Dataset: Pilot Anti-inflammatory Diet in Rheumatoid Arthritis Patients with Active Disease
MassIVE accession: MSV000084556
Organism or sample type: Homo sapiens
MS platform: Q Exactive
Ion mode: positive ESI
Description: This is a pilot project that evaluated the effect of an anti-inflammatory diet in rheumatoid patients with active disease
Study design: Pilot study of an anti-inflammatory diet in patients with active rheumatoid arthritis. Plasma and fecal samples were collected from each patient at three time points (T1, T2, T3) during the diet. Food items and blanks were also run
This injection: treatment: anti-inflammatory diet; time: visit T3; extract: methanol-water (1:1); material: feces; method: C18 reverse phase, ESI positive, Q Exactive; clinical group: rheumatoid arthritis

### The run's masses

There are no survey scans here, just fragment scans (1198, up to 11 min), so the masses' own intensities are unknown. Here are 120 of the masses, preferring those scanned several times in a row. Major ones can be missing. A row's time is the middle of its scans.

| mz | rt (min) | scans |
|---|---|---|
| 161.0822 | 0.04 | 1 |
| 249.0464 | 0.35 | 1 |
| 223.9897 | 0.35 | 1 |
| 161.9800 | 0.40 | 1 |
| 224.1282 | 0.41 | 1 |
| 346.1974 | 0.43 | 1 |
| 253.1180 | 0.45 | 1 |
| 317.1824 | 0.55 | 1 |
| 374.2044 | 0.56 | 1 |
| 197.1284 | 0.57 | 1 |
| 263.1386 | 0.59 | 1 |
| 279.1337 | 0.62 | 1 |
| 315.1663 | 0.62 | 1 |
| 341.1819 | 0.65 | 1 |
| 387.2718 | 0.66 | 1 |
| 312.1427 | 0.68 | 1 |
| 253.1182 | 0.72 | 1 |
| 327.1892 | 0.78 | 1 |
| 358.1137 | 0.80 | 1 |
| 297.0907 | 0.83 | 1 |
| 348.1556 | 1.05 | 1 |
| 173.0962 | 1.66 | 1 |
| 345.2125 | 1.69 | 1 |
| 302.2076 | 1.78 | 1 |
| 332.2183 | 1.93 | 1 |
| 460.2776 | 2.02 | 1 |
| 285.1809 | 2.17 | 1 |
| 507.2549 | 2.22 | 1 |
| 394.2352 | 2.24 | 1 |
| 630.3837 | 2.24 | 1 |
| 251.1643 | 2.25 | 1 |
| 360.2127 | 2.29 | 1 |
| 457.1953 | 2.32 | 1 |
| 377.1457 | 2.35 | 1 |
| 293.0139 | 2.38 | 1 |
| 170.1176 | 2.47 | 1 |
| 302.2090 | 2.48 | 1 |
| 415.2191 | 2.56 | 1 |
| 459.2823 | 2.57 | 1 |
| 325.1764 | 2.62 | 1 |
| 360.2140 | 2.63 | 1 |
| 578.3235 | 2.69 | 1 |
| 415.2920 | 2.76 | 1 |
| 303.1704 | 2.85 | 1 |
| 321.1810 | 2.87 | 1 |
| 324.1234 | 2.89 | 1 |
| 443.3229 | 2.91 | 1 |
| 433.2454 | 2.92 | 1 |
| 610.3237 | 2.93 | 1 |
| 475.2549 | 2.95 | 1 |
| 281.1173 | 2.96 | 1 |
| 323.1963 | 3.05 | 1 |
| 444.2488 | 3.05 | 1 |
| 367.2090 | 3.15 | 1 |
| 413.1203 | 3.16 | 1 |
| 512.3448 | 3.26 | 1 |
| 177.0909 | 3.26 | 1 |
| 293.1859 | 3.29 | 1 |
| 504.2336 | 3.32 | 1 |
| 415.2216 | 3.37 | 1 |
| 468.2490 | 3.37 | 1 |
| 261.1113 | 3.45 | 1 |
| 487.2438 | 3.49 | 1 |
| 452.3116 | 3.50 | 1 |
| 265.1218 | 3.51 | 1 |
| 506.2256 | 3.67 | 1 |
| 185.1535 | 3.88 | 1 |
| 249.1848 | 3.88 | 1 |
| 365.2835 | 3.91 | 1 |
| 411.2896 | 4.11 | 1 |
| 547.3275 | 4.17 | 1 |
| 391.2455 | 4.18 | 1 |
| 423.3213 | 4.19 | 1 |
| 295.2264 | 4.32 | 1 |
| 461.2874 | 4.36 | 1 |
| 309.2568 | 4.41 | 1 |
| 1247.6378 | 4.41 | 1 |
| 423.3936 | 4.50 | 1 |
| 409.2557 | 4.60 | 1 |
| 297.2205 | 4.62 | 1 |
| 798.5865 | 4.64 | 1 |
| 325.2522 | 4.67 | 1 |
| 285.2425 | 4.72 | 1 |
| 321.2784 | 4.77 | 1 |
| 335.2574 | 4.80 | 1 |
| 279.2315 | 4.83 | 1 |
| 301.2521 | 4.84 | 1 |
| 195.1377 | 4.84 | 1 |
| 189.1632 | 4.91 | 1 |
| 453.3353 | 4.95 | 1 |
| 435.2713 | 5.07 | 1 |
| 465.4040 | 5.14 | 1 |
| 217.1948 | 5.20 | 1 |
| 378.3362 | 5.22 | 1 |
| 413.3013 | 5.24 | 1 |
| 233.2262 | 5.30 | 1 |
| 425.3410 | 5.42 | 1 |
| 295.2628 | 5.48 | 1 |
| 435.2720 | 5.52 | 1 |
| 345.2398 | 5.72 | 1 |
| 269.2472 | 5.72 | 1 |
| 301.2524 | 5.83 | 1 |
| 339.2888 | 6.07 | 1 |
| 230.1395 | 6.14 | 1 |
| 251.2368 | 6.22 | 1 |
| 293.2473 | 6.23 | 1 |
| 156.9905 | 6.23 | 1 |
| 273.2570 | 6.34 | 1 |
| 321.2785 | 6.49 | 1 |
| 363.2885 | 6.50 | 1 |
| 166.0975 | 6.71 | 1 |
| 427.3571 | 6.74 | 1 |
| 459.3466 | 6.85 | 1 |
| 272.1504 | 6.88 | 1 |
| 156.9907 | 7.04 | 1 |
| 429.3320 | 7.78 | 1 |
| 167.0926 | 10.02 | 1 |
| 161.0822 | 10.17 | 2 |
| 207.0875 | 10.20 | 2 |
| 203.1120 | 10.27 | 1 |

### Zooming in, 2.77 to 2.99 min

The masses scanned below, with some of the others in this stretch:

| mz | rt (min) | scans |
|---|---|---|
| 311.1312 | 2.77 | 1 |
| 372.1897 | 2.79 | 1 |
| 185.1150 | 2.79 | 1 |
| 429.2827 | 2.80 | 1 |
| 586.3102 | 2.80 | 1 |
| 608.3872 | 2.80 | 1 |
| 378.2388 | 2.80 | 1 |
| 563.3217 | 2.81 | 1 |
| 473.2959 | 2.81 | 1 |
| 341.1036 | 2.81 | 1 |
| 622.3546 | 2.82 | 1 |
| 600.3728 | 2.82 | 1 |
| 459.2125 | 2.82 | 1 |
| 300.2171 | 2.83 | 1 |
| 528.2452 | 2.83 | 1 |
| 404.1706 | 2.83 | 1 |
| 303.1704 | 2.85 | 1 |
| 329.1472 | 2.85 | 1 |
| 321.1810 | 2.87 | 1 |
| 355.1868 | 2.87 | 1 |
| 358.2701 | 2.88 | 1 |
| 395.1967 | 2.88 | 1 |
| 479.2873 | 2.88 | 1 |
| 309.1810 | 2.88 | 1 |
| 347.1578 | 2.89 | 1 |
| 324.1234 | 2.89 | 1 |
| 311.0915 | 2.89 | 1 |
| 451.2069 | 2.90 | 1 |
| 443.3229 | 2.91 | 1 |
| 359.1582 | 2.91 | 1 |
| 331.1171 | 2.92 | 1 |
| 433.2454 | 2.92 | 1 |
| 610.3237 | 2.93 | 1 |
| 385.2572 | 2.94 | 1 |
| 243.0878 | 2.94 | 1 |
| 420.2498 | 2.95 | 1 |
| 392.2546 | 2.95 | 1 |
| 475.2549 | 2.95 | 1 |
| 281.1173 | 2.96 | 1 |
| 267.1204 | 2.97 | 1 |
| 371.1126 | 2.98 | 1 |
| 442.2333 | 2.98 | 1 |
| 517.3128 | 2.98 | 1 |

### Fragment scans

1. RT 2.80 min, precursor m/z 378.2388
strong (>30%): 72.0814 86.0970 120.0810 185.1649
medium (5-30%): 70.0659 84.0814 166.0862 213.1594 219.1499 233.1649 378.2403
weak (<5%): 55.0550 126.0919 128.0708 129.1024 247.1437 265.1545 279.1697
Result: Ion C20H32N3O4+, likely [M+H]+ of C20H31N3O4; structure open. Confidence 0.98. Class: Polypeptides.
Peak assignments: 378.2403 precursor; 279.1697 C15H23N2O3+ (C5H9NO lost); 247.1437 C14H19N2O2+; 233.1649 C14H21N2O+; 219.1499 C13H19N2O+; 213.1594 C11H21N2O2+; 185.1649 C10H21N2O+; 166.0862 C9H12NO2+; 129.1024 C6H13N2O+; 120.0810 C8H10N+; 86.0970 C5H12N+; 84.0814 C5H10N+; 72.0814 C4H10N+; 70.0659 C4H8N+
Possible structures for C20H31N3O4 [M+H]+ (probability): Val-Leu-Phe, CC(C)CC(NC(=O)C(N)C(C)C)C(=O)NC(Cc1ccccc1)C(=O)O (0.19); Val-Ile-Phe, CCC(C)C(NC(=O)C(N)C(C)C)C(=O)NC(Cc1ccccc1)C(=O)O (0.08); something else (0.73)

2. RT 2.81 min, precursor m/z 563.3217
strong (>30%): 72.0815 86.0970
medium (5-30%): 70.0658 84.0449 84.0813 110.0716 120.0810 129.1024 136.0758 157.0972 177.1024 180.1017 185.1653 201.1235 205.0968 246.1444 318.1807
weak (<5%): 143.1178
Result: Small ions: 129.1024 C6H13N2O+, 120.0810 C8H10N+, 86.0970 C5H12N+, 84.0813 C5H10N+, 84.0449 C4H6NO+, 72.0815 C4H10N+, 70.0658 C4H8N+.

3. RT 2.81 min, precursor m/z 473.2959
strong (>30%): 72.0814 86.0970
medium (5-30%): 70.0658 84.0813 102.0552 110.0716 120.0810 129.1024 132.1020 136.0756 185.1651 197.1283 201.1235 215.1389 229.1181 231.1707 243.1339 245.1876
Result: Ion formula C22H41N4O7+; adduct and structure open. Confidence 0.99.
Peak assignments: 245.1876 C12H25N2O3+; 243.1339 C11H19N2O4+; 231.1707 C11H23N2O3+; 229.1181 C10H17N2O4+; 215.1389 C10H19N2O3+; 201.1235 C9H17N2O3+; 197.1283 C10H17N2O2+; 185.1651 C10H21N2O+; 136.0756 C8H10NO+; 132.1020 C6H14NO2+; 129.1024 C6H13N2O+; 120.0810 C8H10N+; 110.0716 C5H8N3+; 102.0552 C4H8NO2+; 86.0970 C5H12N+; 84.0813 C5H10N+; 72.0814 C4H10N+; 70.0658 C4H8N+

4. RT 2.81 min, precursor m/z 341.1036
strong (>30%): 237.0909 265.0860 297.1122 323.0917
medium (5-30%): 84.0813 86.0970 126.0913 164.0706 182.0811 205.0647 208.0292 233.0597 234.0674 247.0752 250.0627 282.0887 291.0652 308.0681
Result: Small ions: 86.0970 C5H12N+, 84.0813 C5H10N+.

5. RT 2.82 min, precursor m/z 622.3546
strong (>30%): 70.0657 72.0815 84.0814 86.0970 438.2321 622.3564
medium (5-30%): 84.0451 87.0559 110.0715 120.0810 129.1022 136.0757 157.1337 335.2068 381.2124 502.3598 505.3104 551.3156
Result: Ion C27H49N7NaO8+, likely [M+Na]+ of C27H49N7O8; structure open. This ion alone may not settle the call. Confidence 0.86.
Peak assignments: 622.3564 precursor; 551.3156 C24H44N6NaO7+ (C3H5NO lost); 505.3104 C23H42N6NaO5+; 157.1337 C8H17N2O+; 136.0757 C8H10NO+; 129.1022 C6H13N2O+; 120.0810 C8H10N+; 110.0715 C5H8N3+; 87.0559 C3H7N2O+; 86.0970 C5H12N+; 84.0814 C5H10N+; 84.0451 C4H6NO+; 72.0815 C4H10N+; 70.0657 C4H8N+

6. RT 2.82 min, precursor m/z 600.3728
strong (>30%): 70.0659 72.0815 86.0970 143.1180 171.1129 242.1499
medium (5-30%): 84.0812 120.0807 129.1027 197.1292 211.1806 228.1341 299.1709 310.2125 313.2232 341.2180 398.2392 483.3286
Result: Appears at about the same time as scan 5, and the two masses fit one molecule, C27H49N7O8, as [M+Na]+ there and [M+H]+ here. So this ion is probably C27H50N7O8+.
Peak assignments: 483.3286 C23H43N6O5+; 398.2392 C18H32N5O5+; 313.2232 C15H29N4O3+; 310.2125 C16H28N3O3+; 242.1499 C11H20N3O3+; 228.1341 C10H18N3O3+; 211.1806 C12H23N2O+; 197.1292 C10H17N2O2+; 171.1129 C8H15N2O2+; 143.1180 C7H15N2O+; 129.1027 C6H13N2O+; 120.0807 C8H10N+; 86.0970 C5H12N+; 84.0812 C5H10N+; 72.0815 C4H10N+; 70.0659 C4H8N+

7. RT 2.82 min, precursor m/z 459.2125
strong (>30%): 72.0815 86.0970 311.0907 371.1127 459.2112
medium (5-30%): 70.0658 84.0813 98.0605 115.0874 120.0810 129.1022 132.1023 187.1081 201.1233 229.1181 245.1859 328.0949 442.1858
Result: Losses from the precursor: NH3 to 442.1858. Candidate ion formulas, none certain: C24H31N2O7+ 0.87. If C24H31N2O7+: peaks explained: 442.1858 C24H28NO7+, 371.1127 C20H19O7+, 311.0907 C18H15O5+, 245.1859 C12H25N2O3+, 229.1181 C10H17N2O4+, 201.1233 C9H17N2O3+, 187.1081 C8H15N2O3+, 132.1023 C6H14NO2+, 129.1022 C6H13N2O+, 120.0810 C8H10N+, 115.0874 C5H11N2O+, 98.0605 C5H8NO+, 86.0970 C5H12N+, 84.0813 C5H10N+, 72.0815 C4H10N+, 70.0658 C4H8N+.

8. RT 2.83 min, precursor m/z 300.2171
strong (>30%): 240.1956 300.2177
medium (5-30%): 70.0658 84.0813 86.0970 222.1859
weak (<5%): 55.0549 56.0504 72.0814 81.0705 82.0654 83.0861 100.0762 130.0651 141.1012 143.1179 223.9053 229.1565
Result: Ion C16H30NO4+, likely [M+H]+ of C16H29NO4; structure open. Confidence 0.85.
Peak assignments: 300.2177 precursor; 240.1956 C14H26NO2+ (C2H4O2 lost); 222.1859 C14H24NO+ (C2H6O3 lost); 86.0970 C5H12N+; 84.0813 C5H10N+; 70.0658 C4H8N+
Possible structures for C16H29NO4 [M+H]+ (probability): CC(=O)OC1CCC(CCCCCCCC(=O)O)NC1C (in silico) (0.14); CCCCCC=CCCCNC(C(=O)O)C(C)OC(C)=O (0.10); 10-methoxy-10-oxo-9-piperidin-1-yldecanoic acid, COC(=O)C(CCCCCCCC(=O)O)N1CCCCC1 (0.03); something else (0.73)

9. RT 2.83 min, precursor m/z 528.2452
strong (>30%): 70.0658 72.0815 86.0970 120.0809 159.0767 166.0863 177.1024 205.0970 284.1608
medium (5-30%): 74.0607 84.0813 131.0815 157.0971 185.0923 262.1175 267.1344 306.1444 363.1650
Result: Ion C26H34N5O7+, likely [M+H]+ of C26H33N5O7; structure open. Confidence 0.96. Class: Polypeptides.
Peak assignments: 363.1650 C17H23N4O5+; 306.1444 C15H20N3O4+; 284.1608 C13H22N3O4+; 267.1344 C13H19N2O4+; 205.0970 C11H13N2O2+; 185.0923 C8H13N2O3+; 177.1024 C10H13N2O+; 166.0863 C9H12NO2+; 159.0767 C6H11N2O3+; 157.0971 C7H13N2O2+; 131.0815 C5H11N2O2+; 120.0809 C8H10N+; 86.0970 C5H12N+; 84.0813 C5H10N+; 74.0607 C3H8NO+; 72.0815 C4H10N+; 70.0658 C4H8N+
Possible structures for C26H33N5O7 [M+H]+ (probability): CC(O)C(NC(=O)CNC(=O)C(Cc1ccccc1)NC(=O)CN)C(=O)NC(Cc1ccccc1)C(=O)O (in silico) (0.17); something else (0.83)

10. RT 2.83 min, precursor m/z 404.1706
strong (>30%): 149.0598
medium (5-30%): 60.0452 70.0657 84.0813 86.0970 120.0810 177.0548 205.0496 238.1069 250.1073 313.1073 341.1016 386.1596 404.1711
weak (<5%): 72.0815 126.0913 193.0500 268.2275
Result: Ion formula C21H26NO7+; adduct and structure open. Confidence 0.99.
Peak assignments: 404.1711 precursor; 386.1596 C21H24NO6+ (H2O lost); 341.1016 C19H17O6+; 313.1073 C18H17O5+ (C3H9NO2 lost); 250.1073 C13H16NO4+; 238.1069 C12H16NO4+; 205.0496 C11H9O4+; 193.0500 C10H9O4+; 177.0548 C10H9O3+; 149.0598 C9H9O2+; 120.0810 C8H10N+; 86.0970 C5H12N+; 84.0813 C5H10N+; 72.0815 C4H10N+; 70.0657 C4H8N+; 60.0452 C2H6NO+

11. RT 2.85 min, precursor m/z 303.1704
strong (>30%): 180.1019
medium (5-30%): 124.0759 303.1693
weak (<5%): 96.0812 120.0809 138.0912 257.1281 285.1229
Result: Best ion formula, uncertain: C17H23N2O3+. Confidence 0.53.
Peak assignments: 303.1693 precursor; 180.1019 C10H14NO2+; 124.0759 C7H10NO+

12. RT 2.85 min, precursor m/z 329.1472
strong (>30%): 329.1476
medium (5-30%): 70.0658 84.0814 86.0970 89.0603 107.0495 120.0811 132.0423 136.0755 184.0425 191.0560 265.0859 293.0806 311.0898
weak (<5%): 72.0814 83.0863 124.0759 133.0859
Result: Best ion formula, uncertain: C16H22N2NaO4+. Confidence 0.60.
Peak assignments: 329.1476 precursor; 191.0560 C8H10NNaO3+•; 136.0755 C8H10NO+; 132.0423 C6H7NNaO+; 124.0759 C7H10NO+; 120.0811 C8H10N+; 107.0495 C7H7O+; 86.0970 C5H12N+; 84.0814 C5H10N+; 83.0863 C6H11+; 72.0814 C4H10N+; 70.0658 C4H8N+

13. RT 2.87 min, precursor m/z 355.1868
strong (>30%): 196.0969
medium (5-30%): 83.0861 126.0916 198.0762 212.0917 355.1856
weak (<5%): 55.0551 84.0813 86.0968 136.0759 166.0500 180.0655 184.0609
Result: Best ion formula, uncertain: C17H27N2O6+. This ion alone may not settle the call. Confidence 0.68.
Peak assignments: 355.1856 precursor; 212.0917 C10H14NO4+; 198.0762 C9H12NO4+; 196.0969 C10H14NO3+; 180.0655 C9H10NO3+; 126.0916 C7H12NO+; 83.0861 C6H11+

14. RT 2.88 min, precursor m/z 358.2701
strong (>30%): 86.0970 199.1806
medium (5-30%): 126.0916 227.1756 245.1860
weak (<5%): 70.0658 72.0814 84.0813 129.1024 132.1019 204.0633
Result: Ion C18H36N3O4+, likely [M+H]+ of C18H35N3O4; structure open. Confidence 0.98.
Peak assignments: 245.1860 C12H25N2O3+; 227.1756 C12H23N2O2+; 199.1806 C11H23N2O+; 126.0916 C7H12NO+; 86.0970 C5H12N+
Possible structures for C18H35N3O4 [M+H]+ (probability): Leu-leu-leu, CC(C)CC(N)C(=O)NC(CC(C)C)C(=O)NC(CC(C)C)C(=O)O (0.15); Ile-Ile-Ile, CCC(C)C(N)C(=O)NC(C(=O)NC(C(=O)O)C(C)CC)C(C)CC (0.04); something else (0.81)

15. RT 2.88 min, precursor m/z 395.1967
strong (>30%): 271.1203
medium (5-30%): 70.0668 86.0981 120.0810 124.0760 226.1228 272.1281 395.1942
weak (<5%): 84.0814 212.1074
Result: Best ion formula, uncertain: C23H27N2O4+. Confidence 0.81.
Peak assignments: 395.1942 precursor; 272.1281 C16H18NO3+; 271.1203 C16H17NO3+•; 226.1228 C15H16NO+; 212.1074 C14H14NO+; 124.0760 C7H10NO+; 120.0810 C8H10N+

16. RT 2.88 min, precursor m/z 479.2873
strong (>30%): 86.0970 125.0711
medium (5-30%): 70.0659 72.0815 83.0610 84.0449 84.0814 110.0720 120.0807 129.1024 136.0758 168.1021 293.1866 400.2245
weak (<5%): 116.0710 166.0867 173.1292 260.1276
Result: Small ions: 129.1024 C6H13N2O+, 125.0711 C6H9N2O+, 120.0807 C8H10N+, 86.0970 C5H12N+, 84.0814 C5H10N+, 84.0449 C4H6NO+, 83.0610 C4H7N2+, 72.0815 C4H10N+, 70.0659 C4H8N+.

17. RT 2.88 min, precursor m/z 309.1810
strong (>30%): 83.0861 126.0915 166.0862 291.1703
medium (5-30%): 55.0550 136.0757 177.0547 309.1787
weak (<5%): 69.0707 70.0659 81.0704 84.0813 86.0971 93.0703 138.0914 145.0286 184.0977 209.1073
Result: Ion formula C16H25N2O4+; adduct and structure open. A better scan would help confirm this. Confidence 0.94.
Peak assignments: 309.1787 precursor; 291.1703 C16H23N2O3+ (H2O lost); 177.0547 C10H9O3+; 166.0862 C9H12NO2+; 145.0286 C9H5O2+; 136.0757 C8H10NO+; 126.0915 C7H12NO+; 83.0861 C6H11+; 55.0550 C4H7+

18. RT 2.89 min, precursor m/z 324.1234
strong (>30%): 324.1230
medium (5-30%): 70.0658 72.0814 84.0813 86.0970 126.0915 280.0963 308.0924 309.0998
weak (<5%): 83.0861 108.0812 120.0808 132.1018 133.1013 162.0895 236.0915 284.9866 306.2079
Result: Best ion formula, uncertain: C19H18NO4+. Confidence 0.83.
Peak assignments: 324.1230 precursor; 309.0998 C18H15NO4+•; 308.0924 C18H14NO4+ (CH4 lost); 280.0963 C17H14NO3+ (C2H4O lost); 236.0915 C12H14NO4+ (C7H4 lost); 133.1013 C10H13+; 126.0915 C7H12NO+; 120.0808 C8H10N+; 108.0812 C7H10N+; 84.0813 C5H10N+; 83.0861 C6H11+; 72.0814 C4H10N+; 70.0658 C4H8N+

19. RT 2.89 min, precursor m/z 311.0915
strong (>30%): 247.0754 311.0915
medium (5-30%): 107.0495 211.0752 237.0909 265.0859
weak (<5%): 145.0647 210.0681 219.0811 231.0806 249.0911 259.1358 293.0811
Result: Ion formula C18H15O5+; adduct and structure open. Confidence 1.00.
Peak assignments: 311.0915 precursor; 293.0811 C18H13O4+ (H2O lost); 265.0859 C17H13O3+ (CH2O2 lost); 249.0911 C17H13O2+ (CH2O3 lost); 247.0754 C17H11O2+ (CH2O2 + H2O lost); 237.0909 C16H13O2+ (C2H2O3 lost); 219.0811 C16H11O+ (C2H4O4 lost); 211.0752 C14H11O2+; 107.0495 C7H7O+

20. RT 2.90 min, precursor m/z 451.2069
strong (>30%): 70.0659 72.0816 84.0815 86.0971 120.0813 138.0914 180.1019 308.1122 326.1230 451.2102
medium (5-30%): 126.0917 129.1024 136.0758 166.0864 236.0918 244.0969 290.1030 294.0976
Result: Best ion formula, uncertain: C22H31N2O8+. This ion alone may not settle the call. Confidence 0.66.
Peak assignments: 451.2102 precursor; 326.1230 C15H20NO7+; 308.1122 C15H18NO6+; 294.0976 C14H16NO6+; 290.1030 C15H16NO5+; 244.0969 C14H14NO3+; 236.0918 C12H14NO4+; 180.1019 C10H14NO2+; 166.0864 C9H12NO2+; 138.0914 C8H12NO+; 136.0758 C8H10NO+; 129.1024 C6H13N2O+; 126.0917 C7H12NO+; 120.0813 C8H10N+; 86.0971 C5H12N+; 84.0815 C5H10N+; 72.0816 C4H10N+; 70.0659 C4H8N+

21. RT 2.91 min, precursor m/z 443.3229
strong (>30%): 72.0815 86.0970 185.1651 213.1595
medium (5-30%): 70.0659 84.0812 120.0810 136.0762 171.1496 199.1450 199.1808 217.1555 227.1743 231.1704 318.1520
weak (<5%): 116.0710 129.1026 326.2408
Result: Ion C22H43N4O5+, likely [M+H]+ of C22H42N4O5; structure open. Confidence 0.98. Class: Polypeptides.
Peak assignments: 231.1704 C11H23N2O3+; 217.1555 C10H21N2O3+; 213.1595 C11H21N2O2+; 199.1808 C11H23N2O+; 199.1450 C10H19N2O2+; 185.1651 C10H21N2O+; 171.1496 C9H19N2O+; 136.0762 C8H10NO+; 129.1026 C6H13N2O+; 120.0810 C8H10N+; 116.0710 C5H10NO2+; 86.0970 C5H12N+; 84.0812 C5H10N+; 72.0815 C4H10N+; 70.0659 C4H8N+

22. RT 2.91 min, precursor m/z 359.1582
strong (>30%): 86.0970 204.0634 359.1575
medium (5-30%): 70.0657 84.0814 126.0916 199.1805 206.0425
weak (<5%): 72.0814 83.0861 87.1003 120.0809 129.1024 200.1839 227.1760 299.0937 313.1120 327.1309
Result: Ion C17H24N2NaO5+, likely [M+Na]+ of C17H24N2O5; structure open. Confidence 0.75.
Peak assignments: 359.1575 precursor; 327.1309 C16H20N2NaO4+ (CH4O lost); 206.0425 C8H9NNaO4+; 204.0634 C9H11NNaO3+; 129.1024 C6H13N2O+; 126.0916 C7H12NO+; 120.0809 C8H10N+; 86.0970 C5H12N+; 84.0814 C5H10N+; 83.0861 C6H11+; 72.0814 C4H10N+; 70.0657 C4H8N+

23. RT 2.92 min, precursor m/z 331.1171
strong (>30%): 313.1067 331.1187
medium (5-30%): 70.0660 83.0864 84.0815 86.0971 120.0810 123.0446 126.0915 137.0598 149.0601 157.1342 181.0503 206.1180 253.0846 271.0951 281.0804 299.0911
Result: Losses from the precursor: H2O to 313.1067, CH4O to 299.0911. Small ions: 157.1342 C8H17N2O+, 126.0915 C7H12NO+, 123.0446 C7H7O2+, 120.0810 C8H10N+, 86.0971 C5H12N+, 84.0815 C5H10N+, 83.0864 C6H11+, 70.0660 C4H8N+.

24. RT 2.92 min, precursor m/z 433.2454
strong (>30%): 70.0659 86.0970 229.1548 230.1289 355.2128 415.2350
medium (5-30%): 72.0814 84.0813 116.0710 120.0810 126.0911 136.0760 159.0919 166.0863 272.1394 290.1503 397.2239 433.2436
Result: Ion C22H33N4O5+, likely [M+H]+ of C22H32N4O5; structure open. Confidence 0.81.
Peak assignments: 433.2436 precursor; 415.2350 C22H31N4O4+ (H2O lost); 397.2239 C22H29N4O3+ (2 H2O lost); 355.2128 C20H27N4O2+ (C2H6O3 lost); 290.1503 C15H20N3O3+; 272.1394 C15H18N3O2+; 230.1289 C13H16N3O+; 229.1548 C11H21N2O3+; 166.0863 C9H12NO2+; 159.0919 C10H11N2+; 136.0760 C8H10NO+; 126.0911 C7H12NO+; 120.0810 C8H10N+; 116.0710 C5H10NO2+; 86.0970 C5H12N+; 84.0813 C5H10N+; 72.0814 C4H10N+; 70.0659 C4H8N+

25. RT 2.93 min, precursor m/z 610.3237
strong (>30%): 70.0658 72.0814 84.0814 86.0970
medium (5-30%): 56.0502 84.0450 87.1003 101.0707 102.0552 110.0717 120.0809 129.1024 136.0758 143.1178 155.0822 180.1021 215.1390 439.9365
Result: Small ions: 129.1024 C6H13N2O+, 120.0809 C8H10N+, 102.0552 C4H8NO2+, 101.0707 C4H9N2O+, 86.0970 C5H12N+, 84.0814 C5H10N+, 84.0450 C4H6NO+, 72.0814 C4H10N+, 70.0658 C4H8N+, 56.0502 C3H6N+.

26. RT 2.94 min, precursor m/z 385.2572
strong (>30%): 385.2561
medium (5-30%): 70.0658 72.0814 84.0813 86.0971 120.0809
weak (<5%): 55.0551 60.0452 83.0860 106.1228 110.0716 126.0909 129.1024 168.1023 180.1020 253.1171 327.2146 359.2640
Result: Small ions: 129.1024 C6H13N2O+, 120.0809 C8H10N+, 86.0971 C5H12N+, 84.0813 C5H10N+, 83.0860 C6H11+, 72.0814 C4H10N+, 70.0658 C4H8N+, 60.0452 C2H6NO+, 55.0551 C4H7+.

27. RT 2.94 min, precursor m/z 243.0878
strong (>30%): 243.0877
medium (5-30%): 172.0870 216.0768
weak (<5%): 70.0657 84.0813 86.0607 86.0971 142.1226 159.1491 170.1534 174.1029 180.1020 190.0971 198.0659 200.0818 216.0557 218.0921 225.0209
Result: lumichrome, Cc1cc2nc3[nH]c(=O)[nH]c(=O)c3nc2cc1C; C12H10N4O2, [M+H]+. No standard was run. Confidence 0.92. Class: Pteridines and derivatives.
Peak assignments: 243.0877 precursor; 216.0768 C11H10N3O2+ (HCN lost); 200.0818 C11H10N3O+ (HNCO lost); 198.0659 C11H8N3O+ (CH3NO lost); 172.0870 C10H10N3+ (C2HNO2 lost)
Possible structures for C12H10N4O2 [M+H]+ (probability): lumichrome, Cc1cc2nc3[nH]c(=O)[nH]c(=O)c3nc2cc1C (0.92); something else (0.08)

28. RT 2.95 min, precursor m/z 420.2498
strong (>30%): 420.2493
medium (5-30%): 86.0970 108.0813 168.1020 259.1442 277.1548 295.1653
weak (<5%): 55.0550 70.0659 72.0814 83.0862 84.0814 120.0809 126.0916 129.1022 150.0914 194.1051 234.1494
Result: Best ion formula, uncertain: C22H34N3O5+. A better scan would help confirm this. Confidence 0.73.
Peak assignments: 420.2493 precursor; 295.1653 C15H23N2O4+; 277.1548 C15H21N2O3+; 259.1442 C15H19N2O2+; 234.1494 C14H20NO2+; 194.1051 C10H14N2O2+•; 168.1020 C9H14NO2+; 150.0914 C9H12NO+; 129.1022 C6H13N2O+; 126.0916 C7H12NO+; 120.0809 C8H10N+; 108.0813 C7H10N+; 86.0970 C5H12N+; 84.0814 C5H10N+; 83.0862 C6H11+; 72.0814 C4H10N+; 70.0659 C4H8N+; 55.0550 C4H7+

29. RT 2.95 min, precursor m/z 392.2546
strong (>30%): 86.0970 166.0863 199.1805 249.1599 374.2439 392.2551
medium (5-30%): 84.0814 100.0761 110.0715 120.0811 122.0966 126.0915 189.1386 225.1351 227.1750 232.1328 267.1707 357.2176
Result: [M+H]+ of C21H33N3O4; a weak lead is Leu-Leu-Phe, CC(C)CC(N)C(=O)NC(CC(C)C)C(=O)NC(Cc1ccccc1)C(=O)O or something close to it. Confidence 0.51. Class: Polypeptides. A better scan would help confirm this.
Peak assignments: 392.2551 precursor; 374.2439 C21H32N3O3+ (H2O lost); 357.2176 C21H29N2O3+ (H2O + NH3 lost); 267.1707 C14H23N2O3+; 249.1599 C14H21N2O2+; 232.1328 C14H18NO2+; 227.1750 C12H23N2O2+; 199.1805 C11H23N2O+; 189.1386 C12H17N2+; 166.0863 C9H12NO2+; 126.0915 C7H12NO+; 122.0966 C8H12N+; 120.0811 C8H10N+; 110.0715 C5H8N3+; 100.0761 C5H10NO+; 86.0970 C5H12N+; 84.0814 C5H10N+
Possible structures for C21H33N3O4 [M+H]+ (probability): Leu-Leu-Phe, CC(C)CC(N)C(=O)NC(CC(C)C)C(=O)NC(Cc1ccccc1)C(=O)O (0.17); Ile-Leu-Phe, CCC(C)C(N)C(=O)NC(CC(C)C)C(=O)NC(Cc1ccccc1)C(=O)O (0.04); Leu-Ile-Phe, CCC(C)C(NC(=O)C(N)CC(C)C)C(=O)NC(Cc1ccccc1)C(=O)O (0.04); Ile-Ile-Phe, CCC(C)C(N)C(=O)NC(C(=O)NC(Cc1ccccc1)C(=O)O)C(C)CC (0.03); something else (0.72)

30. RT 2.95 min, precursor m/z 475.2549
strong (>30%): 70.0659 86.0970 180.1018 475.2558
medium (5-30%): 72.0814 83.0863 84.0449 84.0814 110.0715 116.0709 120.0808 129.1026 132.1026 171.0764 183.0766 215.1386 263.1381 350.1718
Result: Small ions: 171.0764 C7H11N2O3+, 132.1026 C6H14NO2+, 129.1026 C6H13N2O+, 120.0808 C8H10N+, 116.0709 C5H10NO2+, 86.0970 C5H12N+, 84.0814 C5H10N+, 84.0449 C4H6NO+, 83.0863 C6H11+, 72.0814 C4H10N+, 70.0659 C4H8N+. Candidate ion formulas, none certain: C24H35N4O6+ 0.13.

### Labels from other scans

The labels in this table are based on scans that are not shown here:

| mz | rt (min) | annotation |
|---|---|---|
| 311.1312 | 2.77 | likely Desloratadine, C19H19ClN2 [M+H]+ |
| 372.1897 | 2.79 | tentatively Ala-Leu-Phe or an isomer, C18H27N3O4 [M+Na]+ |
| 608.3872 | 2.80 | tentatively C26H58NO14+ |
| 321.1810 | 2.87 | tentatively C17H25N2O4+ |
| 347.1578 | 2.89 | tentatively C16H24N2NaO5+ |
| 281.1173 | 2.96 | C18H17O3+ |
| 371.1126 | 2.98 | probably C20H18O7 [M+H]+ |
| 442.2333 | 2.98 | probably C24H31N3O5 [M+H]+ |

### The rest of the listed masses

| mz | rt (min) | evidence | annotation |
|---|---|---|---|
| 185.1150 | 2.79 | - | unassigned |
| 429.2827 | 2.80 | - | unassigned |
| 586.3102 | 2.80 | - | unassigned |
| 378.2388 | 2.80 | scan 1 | probably C20H31N3O4 [M+H]+ |
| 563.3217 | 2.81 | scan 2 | unassigned |
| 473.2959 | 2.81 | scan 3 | C22H41N4O7+ |
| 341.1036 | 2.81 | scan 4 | unassigned |
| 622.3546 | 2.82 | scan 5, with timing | probably [M+Na]+ of the molecule that gives 600.3728 (C27H49N7O8) |
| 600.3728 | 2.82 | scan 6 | probably C27H49N7O8 [M+H]+ |
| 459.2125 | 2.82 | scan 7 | unassigned |
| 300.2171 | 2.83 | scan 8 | probably C16H29NO4 [M+H]+ |
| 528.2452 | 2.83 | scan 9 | probably C26H33N5O7 [M+H]+ |
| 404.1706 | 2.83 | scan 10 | C21H26NO7+ |
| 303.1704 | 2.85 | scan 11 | tentatively C17H23N2O3+ |
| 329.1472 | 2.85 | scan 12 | tentatively C16H22N2NaO4+ |
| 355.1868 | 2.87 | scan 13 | tentatively C17H27N2O6+ |
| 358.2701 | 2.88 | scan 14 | probably C18H35N3O4 [M+H]+ |
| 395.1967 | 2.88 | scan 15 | tentatively C23H27N2O4+ |
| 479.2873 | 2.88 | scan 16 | unassigned |
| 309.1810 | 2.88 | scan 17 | probably C16H25N2O4+ |
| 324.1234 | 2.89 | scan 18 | tentatively C19H18NO4+ |
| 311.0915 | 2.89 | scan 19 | C18H15O5+ |
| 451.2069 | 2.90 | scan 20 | tentatively C22H31N2O8+ |
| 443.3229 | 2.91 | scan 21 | probably C22H42N4O5 [M+H]+ |
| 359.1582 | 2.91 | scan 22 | probably C17H24N2O5 [M+Na]+ |
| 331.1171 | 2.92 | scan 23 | unassigned |
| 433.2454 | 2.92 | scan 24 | probably C22H32N4O5 [M+H]+ |
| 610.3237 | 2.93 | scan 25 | unassigned |
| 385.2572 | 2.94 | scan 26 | unassigned |
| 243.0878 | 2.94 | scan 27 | lumichrome, C12H10N4O2 [M+H]+ |
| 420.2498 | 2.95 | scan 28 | tentatively C22H34N3O5+ |
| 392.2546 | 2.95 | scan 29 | tentatively Leu-Leu-Phe or an isomer, C21H33N3O4 [M+H]+ |
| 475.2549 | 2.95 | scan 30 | unassigned |
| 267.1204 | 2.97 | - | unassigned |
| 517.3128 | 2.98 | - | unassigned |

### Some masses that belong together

- At 2.82 min, 2 masses probably come from one molecule, C27H49N7O8: 600.3728 [M+H]+ and 622.3546 [M+Na]+.